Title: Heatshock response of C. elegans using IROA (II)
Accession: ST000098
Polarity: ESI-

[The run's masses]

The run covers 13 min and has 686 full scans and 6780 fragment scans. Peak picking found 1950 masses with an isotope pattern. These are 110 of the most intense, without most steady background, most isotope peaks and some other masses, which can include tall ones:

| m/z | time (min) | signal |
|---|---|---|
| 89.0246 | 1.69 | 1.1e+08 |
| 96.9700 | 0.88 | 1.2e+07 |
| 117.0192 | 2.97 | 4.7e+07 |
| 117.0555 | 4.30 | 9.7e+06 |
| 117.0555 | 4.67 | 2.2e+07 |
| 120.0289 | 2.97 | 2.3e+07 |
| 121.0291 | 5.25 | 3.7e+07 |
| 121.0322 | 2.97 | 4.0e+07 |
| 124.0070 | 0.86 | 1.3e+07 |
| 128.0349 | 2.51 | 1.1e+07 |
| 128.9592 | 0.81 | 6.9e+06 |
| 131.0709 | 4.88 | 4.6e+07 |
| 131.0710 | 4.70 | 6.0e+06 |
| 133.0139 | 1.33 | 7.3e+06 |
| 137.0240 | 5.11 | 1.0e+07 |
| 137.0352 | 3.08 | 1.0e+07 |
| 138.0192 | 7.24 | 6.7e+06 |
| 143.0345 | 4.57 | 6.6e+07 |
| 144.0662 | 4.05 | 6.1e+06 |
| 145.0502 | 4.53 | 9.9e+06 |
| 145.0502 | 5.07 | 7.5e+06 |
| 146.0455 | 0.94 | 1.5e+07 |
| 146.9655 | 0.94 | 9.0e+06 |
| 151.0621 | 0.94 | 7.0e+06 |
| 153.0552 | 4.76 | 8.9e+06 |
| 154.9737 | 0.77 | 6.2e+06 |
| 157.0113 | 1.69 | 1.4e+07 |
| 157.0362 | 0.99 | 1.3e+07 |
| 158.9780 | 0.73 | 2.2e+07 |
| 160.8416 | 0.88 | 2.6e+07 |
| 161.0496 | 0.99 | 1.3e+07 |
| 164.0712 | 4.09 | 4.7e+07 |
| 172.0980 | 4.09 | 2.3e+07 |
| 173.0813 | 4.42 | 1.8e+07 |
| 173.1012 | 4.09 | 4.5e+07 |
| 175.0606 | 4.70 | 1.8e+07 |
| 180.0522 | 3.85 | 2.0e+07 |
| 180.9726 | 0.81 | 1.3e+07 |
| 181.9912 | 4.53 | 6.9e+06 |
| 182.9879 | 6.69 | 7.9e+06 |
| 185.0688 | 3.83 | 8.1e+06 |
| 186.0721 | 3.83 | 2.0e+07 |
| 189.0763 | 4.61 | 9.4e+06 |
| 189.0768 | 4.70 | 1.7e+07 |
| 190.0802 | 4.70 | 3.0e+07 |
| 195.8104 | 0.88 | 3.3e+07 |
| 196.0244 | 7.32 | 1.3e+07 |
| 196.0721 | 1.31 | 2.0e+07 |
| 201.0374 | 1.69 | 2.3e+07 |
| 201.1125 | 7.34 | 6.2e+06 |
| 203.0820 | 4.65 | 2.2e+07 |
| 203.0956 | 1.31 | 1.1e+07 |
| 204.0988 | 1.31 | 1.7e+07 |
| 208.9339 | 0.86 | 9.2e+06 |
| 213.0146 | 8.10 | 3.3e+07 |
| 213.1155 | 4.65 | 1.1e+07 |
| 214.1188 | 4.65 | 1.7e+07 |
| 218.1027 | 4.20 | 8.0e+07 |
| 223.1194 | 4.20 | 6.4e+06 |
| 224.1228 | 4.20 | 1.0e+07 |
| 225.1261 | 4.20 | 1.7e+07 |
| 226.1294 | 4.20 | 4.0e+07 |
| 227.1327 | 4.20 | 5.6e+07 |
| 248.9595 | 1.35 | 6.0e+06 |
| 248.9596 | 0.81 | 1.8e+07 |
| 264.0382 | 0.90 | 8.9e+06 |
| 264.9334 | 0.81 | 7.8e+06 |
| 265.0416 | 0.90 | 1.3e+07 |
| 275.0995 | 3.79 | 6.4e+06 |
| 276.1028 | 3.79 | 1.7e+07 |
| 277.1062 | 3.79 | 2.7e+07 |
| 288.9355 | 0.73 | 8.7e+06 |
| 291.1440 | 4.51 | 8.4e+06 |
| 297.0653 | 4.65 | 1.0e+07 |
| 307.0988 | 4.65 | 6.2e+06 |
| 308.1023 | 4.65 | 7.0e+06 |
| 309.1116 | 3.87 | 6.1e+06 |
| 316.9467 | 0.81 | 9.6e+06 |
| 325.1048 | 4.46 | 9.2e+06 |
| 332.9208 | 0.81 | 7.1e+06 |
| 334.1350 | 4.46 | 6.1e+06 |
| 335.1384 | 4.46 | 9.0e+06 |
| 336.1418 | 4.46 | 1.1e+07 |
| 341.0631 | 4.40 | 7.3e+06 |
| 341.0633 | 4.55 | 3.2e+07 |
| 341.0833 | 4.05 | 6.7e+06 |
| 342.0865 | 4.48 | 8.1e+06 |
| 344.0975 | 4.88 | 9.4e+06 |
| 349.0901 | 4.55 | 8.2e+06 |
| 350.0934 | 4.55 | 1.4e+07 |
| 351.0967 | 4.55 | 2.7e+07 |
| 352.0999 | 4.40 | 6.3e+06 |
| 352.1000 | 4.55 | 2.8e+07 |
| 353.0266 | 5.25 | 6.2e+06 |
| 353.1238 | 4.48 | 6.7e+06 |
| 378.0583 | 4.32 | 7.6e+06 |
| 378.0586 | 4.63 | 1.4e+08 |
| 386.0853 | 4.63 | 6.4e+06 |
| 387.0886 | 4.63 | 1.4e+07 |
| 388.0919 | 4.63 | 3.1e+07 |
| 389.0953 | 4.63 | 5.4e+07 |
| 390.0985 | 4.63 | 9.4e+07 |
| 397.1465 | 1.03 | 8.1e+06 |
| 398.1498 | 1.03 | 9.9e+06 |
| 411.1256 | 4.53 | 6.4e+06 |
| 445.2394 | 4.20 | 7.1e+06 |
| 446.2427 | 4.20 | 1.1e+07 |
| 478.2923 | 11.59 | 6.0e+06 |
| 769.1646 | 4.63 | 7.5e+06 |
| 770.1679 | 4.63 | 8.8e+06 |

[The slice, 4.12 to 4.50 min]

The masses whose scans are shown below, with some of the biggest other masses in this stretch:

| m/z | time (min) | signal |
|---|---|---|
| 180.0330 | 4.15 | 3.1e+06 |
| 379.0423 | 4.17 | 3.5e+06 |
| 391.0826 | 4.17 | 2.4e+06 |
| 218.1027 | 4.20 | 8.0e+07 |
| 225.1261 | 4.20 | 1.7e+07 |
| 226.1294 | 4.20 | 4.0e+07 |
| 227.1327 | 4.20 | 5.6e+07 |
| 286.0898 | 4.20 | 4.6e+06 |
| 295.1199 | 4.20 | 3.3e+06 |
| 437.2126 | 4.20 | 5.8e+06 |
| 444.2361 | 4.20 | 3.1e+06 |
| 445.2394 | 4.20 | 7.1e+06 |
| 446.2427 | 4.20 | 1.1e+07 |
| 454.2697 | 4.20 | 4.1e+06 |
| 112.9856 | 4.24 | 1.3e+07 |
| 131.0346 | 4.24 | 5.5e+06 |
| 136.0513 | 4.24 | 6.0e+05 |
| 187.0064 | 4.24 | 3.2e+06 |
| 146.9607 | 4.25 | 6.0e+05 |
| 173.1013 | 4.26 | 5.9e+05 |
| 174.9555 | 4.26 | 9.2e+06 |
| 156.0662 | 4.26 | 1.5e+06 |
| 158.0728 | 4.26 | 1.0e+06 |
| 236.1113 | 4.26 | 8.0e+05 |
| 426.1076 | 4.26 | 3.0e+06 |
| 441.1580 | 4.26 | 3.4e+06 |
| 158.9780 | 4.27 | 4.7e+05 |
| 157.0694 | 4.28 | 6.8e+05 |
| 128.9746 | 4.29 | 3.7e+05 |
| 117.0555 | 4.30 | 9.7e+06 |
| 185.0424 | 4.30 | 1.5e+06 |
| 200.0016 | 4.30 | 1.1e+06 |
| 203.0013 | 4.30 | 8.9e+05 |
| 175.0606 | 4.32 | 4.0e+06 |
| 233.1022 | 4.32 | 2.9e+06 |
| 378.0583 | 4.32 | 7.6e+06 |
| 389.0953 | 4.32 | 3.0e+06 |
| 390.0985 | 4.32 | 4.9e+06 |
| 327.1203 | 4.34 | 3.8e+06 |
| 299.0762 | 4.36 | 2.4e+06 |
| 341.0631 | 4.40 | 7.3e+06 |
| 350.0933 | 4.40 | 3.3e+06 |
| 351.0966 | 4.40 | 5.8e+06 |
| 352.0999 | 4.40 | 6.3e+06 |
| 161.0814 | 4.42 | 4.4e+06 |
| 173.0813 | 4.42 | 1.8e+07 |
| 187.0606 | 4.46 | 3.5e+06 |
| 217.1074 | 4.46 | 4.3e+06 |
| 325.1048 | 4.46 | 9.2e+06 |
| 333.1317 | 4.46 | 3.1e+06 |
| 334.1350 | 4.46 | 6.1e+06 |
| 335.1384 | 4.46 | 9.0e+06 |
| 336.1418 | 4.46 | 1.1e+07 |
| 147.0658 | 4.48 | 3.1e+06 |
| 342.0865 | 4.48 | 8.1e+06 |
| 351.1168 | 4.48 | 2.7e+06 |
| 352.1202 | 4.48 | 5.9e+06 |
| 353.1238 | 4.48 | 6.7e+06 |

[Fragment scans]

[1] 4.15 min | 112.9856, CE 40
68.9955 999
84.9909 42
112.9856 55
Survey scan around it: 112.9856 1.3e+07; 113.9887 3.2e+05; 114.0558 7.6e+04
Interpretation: Tentatively Trifluoroacetic acid, O=C(O)C(F)(F)F or a related isomer (C2HF3O2, [M-H]-). Estimated probability 0.52. Likely class: Carboxylic acids and derivatives.
Peaks: 68.9955 CF3- (loss of CO2); 84.9909 CF3O- (loss of CO); 112.9856 precursor
Ranked candidates for C2HF3O2 [M-H]-: Trifluoroacetic acid, O=C(O)C(F)(F)F, p=0.48; none of these, p=0.52

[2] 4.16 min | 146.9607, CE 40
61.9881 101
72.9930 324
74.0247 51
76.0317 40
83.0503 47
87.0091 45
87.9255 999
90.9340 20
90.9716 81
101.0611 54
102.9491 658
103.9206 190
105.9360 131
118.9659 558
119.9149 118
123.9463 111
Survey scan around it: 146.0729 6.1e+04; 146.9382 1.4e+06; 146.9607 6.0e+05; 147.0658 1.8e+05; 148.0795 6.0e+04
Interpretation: Likely inorganic or metal-containing ion. Estimated probability 0.80. The spectrum may be mixed.

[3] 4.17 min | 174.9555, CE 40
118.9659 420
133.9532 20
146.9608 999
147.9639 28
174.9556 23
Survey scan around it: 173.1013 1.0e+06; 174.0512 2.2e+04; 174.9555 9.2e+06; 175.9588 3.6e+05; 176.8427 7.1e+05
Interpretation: Reads as calcium adduct ion (CaC3H3O6-). Estimated probability 0.89.

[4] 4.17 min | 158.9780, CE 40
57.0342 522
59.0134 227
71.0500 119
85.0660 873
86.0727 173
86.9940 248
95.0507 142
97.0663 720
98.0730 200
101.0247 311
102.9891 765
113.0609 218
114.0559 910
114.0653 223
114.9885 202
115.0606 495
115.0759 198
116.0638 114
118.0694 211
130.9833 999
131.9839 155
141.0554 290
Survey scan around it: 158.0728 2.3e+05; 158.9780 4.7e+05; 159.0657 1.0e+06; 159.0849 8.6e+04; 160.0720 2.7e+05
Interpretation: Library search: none. Formula: undetermined. Neutral losses: CO to 130.9833. The spectrum may be mixed.

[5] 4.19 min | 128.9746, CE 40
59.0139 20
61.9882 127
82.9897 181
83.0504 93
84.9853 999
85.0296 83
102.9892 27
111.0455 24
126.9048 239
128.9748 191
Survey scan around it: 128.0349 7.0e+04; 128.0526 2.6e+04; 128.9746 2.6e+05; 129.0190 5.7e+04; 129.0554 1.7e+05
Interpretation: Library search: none. Formula: undetermined. Neutral losses: CO2 to 84.9853.

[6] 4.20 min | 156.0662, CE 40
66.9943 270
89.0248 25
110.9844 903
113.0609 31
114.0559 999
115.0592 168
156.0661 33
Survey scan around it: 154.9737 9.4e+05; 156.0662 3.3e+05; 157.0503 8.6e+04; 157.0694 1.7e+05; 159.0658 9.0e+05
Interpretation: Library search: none. Formula: undetermined. Neutral losses: C2H2O to 114.0559.

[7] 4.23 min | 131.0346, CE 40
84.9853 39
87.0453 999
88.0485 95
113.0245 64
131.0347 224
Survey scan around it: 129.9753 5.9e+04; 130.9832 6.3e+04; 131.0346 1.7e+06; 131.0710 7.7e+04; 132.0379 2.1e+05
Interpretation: C5H7O4-; most likely C5H8O4 as [M-H]-. No structure assigned. Estimated probability 1.00. Likely class: Fatty Acyls.
Peaks: 87.0453 C4H7O2- (loss of CO2); 113.0245 C5H5O3- (loss of H2O); 131.0347 precursor
Ranked candidates for C5H8O4 [M-H]-: Methylsuccinic acid, CC(CC(=O)O)C(=O)O, p=0.33; Glutaric acid, O=C(O)CCCC(=O)O, p=0.16; none of these, p=0.51

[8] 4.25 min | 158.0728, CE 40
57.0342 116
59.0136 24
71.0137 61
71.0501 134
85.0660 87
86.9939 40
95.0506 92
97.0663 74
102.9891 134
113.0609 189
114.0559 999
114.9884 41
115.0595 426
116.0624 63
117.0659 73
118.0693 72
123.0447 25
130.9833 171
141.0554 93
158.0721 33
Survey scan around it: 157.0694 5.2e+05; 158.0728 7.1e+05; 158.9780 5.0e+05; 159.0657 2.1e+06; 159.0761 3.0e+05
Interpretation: [M-H]- of C7H11NO3; best candidate, uncertain: N-acetylproline, CC(=O)N1CCCC1C(=O)O. Estimated probability 0.63. Likely class: Carboxylic acids and derivatives. What was isolated is the M+2 isotope of that ion.

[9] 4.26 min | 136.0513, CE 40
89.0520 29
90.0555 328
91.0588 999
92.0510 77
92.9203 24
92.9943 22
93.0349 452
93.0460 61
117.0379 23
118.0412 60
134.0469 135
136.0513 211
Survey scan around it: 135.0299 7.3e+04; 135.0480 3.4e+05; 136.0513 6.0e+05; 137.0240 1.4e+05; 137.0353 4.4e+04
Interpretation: Best ion formula, uncertain: C6H6N3O-. Much of the strong signal is not assigned to this ion.

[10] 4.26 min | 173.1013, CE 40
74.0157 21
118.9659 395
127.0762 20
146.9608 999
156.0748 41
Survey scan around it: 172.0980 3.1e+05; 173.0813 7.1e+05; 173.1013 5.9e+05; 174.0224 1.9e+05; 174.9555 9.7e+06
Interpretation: Likely inorganic or metal-containing ion. Estimated probability 0.80. The spectrum may be mixed.

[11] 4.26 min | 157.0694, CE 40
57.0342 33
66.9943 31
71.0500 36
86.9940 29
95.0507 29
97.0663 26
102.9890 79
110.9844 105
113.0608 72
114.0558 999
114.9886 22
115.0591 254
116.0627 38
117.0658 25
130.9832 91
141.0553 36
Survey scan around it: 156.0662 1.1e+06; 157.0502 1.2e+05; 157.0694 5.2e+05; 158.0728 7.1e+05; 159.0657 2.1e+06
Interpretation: [M-H]- of C7H11NO3; best candidate, uncertain: N-acetylproline, CC(=O)N1CCCC1C(=O)O. Estimated probability 0.62. Likely class: Carboxylic acids and derivatives. What was isolated is the M+1 isotope of that ion.

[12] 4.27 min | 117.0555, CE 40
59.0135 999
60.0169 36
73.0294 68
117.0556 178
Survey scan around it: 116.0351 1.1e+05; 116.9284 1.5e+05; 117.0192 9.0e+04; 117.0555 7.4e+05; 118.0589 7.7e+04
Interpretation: The ion is C5H9O3-. Estimated probability 1.00.
Peaks: 59.0135 C2H3O2- (loss of C3H6O); 73.0294 C3H5O2- (loss of C2H4O); 117.0556 precursor

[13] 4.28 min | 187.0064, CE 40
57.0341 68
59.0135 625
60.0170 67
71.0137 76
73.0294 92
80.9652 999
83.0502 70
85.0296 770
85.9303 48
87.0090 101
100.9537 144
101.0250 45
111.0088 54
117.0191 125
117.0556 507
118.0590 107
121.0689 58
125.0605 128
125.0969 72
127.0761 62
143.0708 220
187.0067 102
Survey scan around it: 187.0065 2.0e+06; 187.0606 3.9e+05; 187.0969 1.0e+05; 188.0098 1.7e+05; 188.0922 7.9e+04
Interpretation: C7H7O4S-; most likely C7H8O4S as [M-H]-. No structure assigned. Estimated probability 0.97.
Peaks: 57.0341 C3H5O- (loss of C4H2O3S); 59.0135 C2H3O2- (loss of C5H4O2S); 71.0137 C3H3O2- (loss of C4H4O2S); 73.0294 C3H5O2- (loss of C4H2O2S); 80.9652 HO3S- (loss of C7H6O); 83.0502 C5H7O- (loss of C2O3S); 85.0296 C4H5O2- (loss of C3H2O2S); 87.0090 C3H3O3- (loss of C4H4OS); 101.0250 C4H5O3- (loss of C3H2OS); 111.0088 C5H3O3- (loss of C2H4OS); 117.0191 C4H5O4- (loss of C3H2S); 187.0067 precursor

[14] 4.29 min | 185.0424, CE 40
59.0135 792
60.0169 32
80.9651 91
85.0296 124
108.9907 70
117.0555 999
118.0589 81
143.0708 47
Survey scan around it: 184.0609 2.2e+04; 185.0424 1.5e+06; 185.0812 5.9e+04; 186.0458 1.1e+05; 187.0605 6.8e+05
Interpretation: C6H10NaO5-; most likely C5H10O3 as [M-H+HCOONa]-. No structure assigned. Another ion of the same compound would help confirm this. Estimated probability 0.86.
Peaks: 59.0135 C2H3O2- (loss of C4H7NaO3); 85.0296 C4H5O2- (loss of C2H5NaO3); 108.9907 C3H2NaO3- (loss of C3H8O2); 117.0555 C5H9O3- (loss of CHNaO2)

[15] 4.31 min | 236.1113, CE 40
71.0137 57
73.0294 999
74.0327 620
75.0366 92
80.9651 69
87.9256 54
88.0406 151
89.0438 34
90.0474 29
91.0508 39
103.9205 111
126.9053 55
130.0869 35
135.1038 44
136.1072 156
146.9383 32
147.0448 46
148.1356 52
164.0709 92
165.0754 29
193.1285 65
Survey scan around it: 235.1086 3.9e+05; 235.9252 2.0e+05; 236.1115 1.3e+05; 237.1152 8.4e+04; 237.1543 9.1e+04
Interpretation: Best ion formula, uncertain: C12H15N2O3-. What was isolated is the M+1 isotope of that ion. Estimated probability 0.77. The spectrum may be mixed.

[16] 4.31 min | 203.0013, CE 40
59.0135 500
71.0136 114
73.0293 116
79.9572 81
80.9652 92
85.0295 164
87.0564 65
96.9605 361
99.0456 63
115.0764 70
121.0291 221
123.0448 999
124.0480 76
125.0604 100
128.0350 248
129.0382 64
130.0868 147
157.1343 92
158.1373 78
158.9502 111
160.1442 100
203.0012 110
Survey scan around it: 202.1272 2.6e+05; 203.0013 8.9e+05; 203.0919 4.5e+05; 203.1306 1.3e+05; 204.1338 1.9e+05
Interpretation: C7H7O5S-; most likely C7H8O5S as [M-H]-. No structure assigned. Estimated probability 0.99.
Peaks: 59.0135 C2H3O2- (loss of C5H4O3S); 71.0136 C3H3O2- (loss of C4H4O3S); 73.0293 C3H5O2- (loss of C4H2O3S); 80.9652 HO3S- (loss of C7H6O2); 85.0295 C4H5O2- (loss of C3H2O3S); 96.9605 HO4S- (loss of C7H6O); 99.0456 C5H7O2- (loss of C2O3S); 121.0291 C7H5O2- (loss of H2O3S); 123.0448 C7H7O2- (loss of SO3); 203.0012 precursor

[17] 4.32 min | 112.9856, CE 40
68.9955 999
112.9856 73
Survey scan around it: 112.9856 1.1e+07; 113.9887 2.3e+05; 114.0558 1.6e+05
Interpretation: Tentatively Trifluoroacetic acid, O=C(O)C(F)(F)F or a related isomer (C2HF3O2, [M-H]-). Estimated probability 0.52. Likely class: Carboxylic acids and derivatives.
Peaks: 68.9955 CF3- (loss of CO2); 112.9856 precursor
Ranked candidates for C2HF3O2 [M-H]-: Trifluoroacetic acid, O=C(O)C(F)(F)F, p=0.48; none of these, p=0.52

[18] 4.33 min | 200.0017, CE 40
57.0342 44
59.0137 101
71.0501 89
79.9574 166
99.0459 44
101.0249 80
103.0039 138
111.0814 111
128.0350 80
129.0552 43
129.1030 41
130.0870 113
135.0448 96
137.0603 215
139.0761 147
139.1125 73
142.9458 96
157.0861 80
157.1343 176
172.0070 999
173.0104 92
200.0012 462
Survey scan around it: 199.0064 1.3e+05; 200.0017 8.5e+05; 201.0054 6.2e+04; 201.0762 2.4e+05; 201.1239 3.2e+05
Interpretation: C7H6NO4S-; most likely C7H7NO4S as [M-H]-. No structure assigned. Estimated probability 0.77.
Peaks: 59.0137 C2H3O2- (loss of C5H3NO2S); 101.0249 C4H5O3- (loss of C3HNOS); 103.0039 C3H3O4- (loss of C4H3NS); 128.0350 C5H6NO3- (loss of C2OS); 172.0070 C6H6NO3S- (loss of CO); 200.0012 precursor

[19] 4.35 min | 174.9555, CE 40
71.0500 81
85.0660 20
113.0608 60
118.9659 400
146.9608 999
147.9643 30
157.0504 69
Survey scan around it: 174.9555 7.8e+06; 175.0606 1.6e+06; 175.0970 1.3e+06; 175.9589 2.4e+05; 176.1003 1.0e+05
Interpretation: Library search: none. Formula: undetermined. Neutral losses: CO to 146.9608.

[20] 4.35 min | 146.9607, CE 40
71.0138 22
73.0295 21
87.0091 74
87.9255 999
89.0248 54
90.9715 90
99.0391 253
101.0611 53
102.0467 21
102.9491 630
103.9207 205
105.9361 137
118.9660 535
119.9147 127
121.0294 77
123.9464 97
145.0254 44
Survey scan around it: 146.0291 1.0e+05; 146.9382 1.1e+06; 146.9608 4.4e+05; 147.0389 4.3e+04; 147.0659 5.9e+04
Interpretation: Likely inorganic or metal-containing ion. Estimated probability 0.80. The spectrum may be mixed.

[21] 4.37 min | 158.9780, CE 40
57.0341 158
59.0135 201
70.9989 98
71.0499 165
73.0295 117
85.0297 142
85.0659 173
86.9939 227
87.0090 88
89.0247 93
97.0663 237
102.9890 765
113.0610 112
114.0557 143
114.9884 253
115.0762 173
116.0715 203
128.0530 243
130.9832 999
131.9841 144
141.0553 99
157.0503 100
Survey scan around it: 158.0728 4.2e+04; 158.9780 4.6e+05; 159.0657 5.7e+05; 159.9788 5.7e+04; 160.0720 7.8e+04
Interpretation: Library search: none. Formula: undetermined. Neutral losses: CO to 130.9832. The spectrum may be mixed.

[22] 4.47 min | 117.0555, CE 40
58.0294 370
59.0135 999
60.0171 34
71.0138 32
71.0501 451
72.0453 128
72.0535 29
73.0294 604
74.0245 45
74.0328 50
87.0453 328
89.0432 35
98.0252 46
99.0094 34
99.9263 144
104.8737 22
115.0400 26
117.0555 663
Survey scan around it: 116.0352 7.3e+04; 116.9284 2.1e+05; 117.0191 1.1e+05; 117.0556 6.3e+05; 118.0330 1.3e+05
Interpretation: Appears at about the same time as scan 14, and the two masses fit one molecule, C5H10O3, as [M-H+HCOONa]- there and [M-H]- here. That would make the ion C5H9O3-.
Peaks: 59.0135 C2H3O2- (loss of C3H6O); 71.0501 C4H7O- (loss of CH2O2); 73.0294 C3H5O2- (loss of C2H4O); 87.0453 C4H7O2- (loss of CH2O); 117.0555 precursor

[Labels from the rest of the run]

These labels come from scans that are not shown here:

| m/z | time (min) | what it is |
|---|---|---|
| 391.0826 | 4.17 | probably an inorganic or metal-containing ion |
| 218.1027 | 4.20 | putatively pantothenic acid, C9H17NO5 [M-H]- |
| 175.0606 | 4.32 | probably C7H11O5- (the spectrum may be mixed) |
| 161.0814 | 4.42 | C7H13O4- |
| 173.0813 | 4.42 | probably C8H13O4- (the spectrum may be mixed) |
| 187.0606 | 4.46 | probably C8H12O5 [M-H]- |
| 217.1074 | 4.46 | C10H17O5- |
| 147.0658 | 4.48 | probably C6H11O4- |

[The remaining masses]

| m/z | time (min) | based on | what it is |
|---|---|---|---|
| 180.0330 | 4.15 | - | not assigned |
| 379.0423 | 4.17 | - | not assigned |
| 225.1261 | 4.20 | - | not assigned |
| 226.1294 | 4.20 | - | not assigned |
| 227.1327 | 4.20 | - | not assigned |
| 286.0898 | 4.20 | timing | probably [M-H+HCOONa]- of the molecule that gives 218.1027 (putatively pantothenic acid) |
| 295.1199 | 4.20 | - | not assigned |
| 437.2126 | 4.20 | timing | probably [2M-H]- of the molecule that gives 218.1027 (putatively pantothenic acid) |
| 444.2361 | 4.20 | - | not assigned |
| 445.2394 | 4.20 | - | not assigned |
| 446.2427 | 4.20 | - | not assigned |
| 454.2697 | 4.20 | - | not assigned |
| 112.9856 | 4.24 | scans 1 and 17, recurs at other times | tentatively Trifluoroacetic acid or an isomer, C2HF3O2 [M-H]-, usually a lab contaminant (perhaps background, or a peak's tail) |
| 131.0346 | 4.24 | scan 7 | probably C5H8O4 [M-H]- |
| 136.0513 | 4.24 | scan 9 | tentatively C6H6N3O- (the spectrum may be mixed) |
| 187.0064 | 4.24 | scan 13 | probably C7H8O4S [M-H]- |
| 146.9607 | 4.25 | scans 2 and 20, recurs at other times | probably an inorganic or metal-containing ion (perhaps background, or a peak's tail) |
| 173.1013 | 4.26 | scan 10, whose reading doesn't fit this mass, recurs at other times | not assigned (perhaps background, or a peak's tail) |
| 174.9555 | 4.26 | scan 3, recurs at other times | probably a calcium adduct ion (perhaps background, or a peak's tail) |
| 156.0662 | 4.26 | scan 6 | not assigned |
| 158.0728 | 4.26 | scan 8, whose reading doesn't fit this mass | not assigned |
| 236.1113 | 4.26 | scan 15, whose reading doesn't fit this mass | not assigned |
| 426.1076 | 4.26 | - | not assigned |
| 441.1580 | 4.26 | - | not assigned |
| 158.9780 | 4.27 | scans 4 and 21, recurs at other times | not assigned (perhaps background, or a peak's tail) |
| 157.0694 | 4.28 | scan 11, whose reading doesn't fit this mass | not assigned |
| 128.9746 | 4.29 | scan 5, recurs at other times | not assigned (perhaps background, or a peak's tail) |
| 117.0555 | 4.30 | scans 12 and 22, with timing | probably [M-H]- of the molecule that gives 185.0424 (C5H10O3) |
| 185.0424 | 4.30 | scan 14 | probably C5H10O3 [M-H+HCOONa]- |
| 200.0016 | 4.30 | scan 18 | probably C7H7NO4S [M-H]- |
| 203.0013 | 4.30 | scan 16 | probably C7H8O5S [M-H]- |
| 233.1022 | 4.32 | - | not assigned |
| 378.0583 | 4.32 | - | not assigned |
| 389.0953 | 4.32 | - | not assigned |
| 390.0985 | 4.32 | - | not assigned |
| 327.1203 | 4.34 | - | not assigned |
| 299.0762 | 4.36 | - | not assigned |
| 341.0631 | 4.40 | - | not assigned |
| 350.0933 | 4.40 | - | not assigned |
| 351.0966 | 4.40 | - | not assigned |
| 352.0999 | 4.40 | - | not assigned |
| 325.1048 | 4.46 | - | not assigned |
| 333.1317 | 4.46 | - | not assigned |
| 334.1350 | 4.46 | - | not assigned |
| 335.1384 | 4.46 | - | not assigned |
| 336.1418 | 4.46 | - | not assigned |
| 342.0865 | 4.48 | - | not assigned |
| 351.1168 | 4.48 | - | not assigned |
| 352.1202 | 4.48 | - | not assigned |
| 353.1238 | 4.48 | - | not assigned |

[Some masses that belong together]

- At 4.20 min, 3 masses probably come from one molecule, putatively pantothenic acid (C9H17NO5): 218.1027 [M-H]-, 286.0898 [M-H+HCOONa]- and 437.2126 [2M-H]-.
- At 4.30 min, 2 masses probably come from one molecule, C5H10O3: 185.0424 [M-H+HCOONa]- and 117.0555 [M-H]-.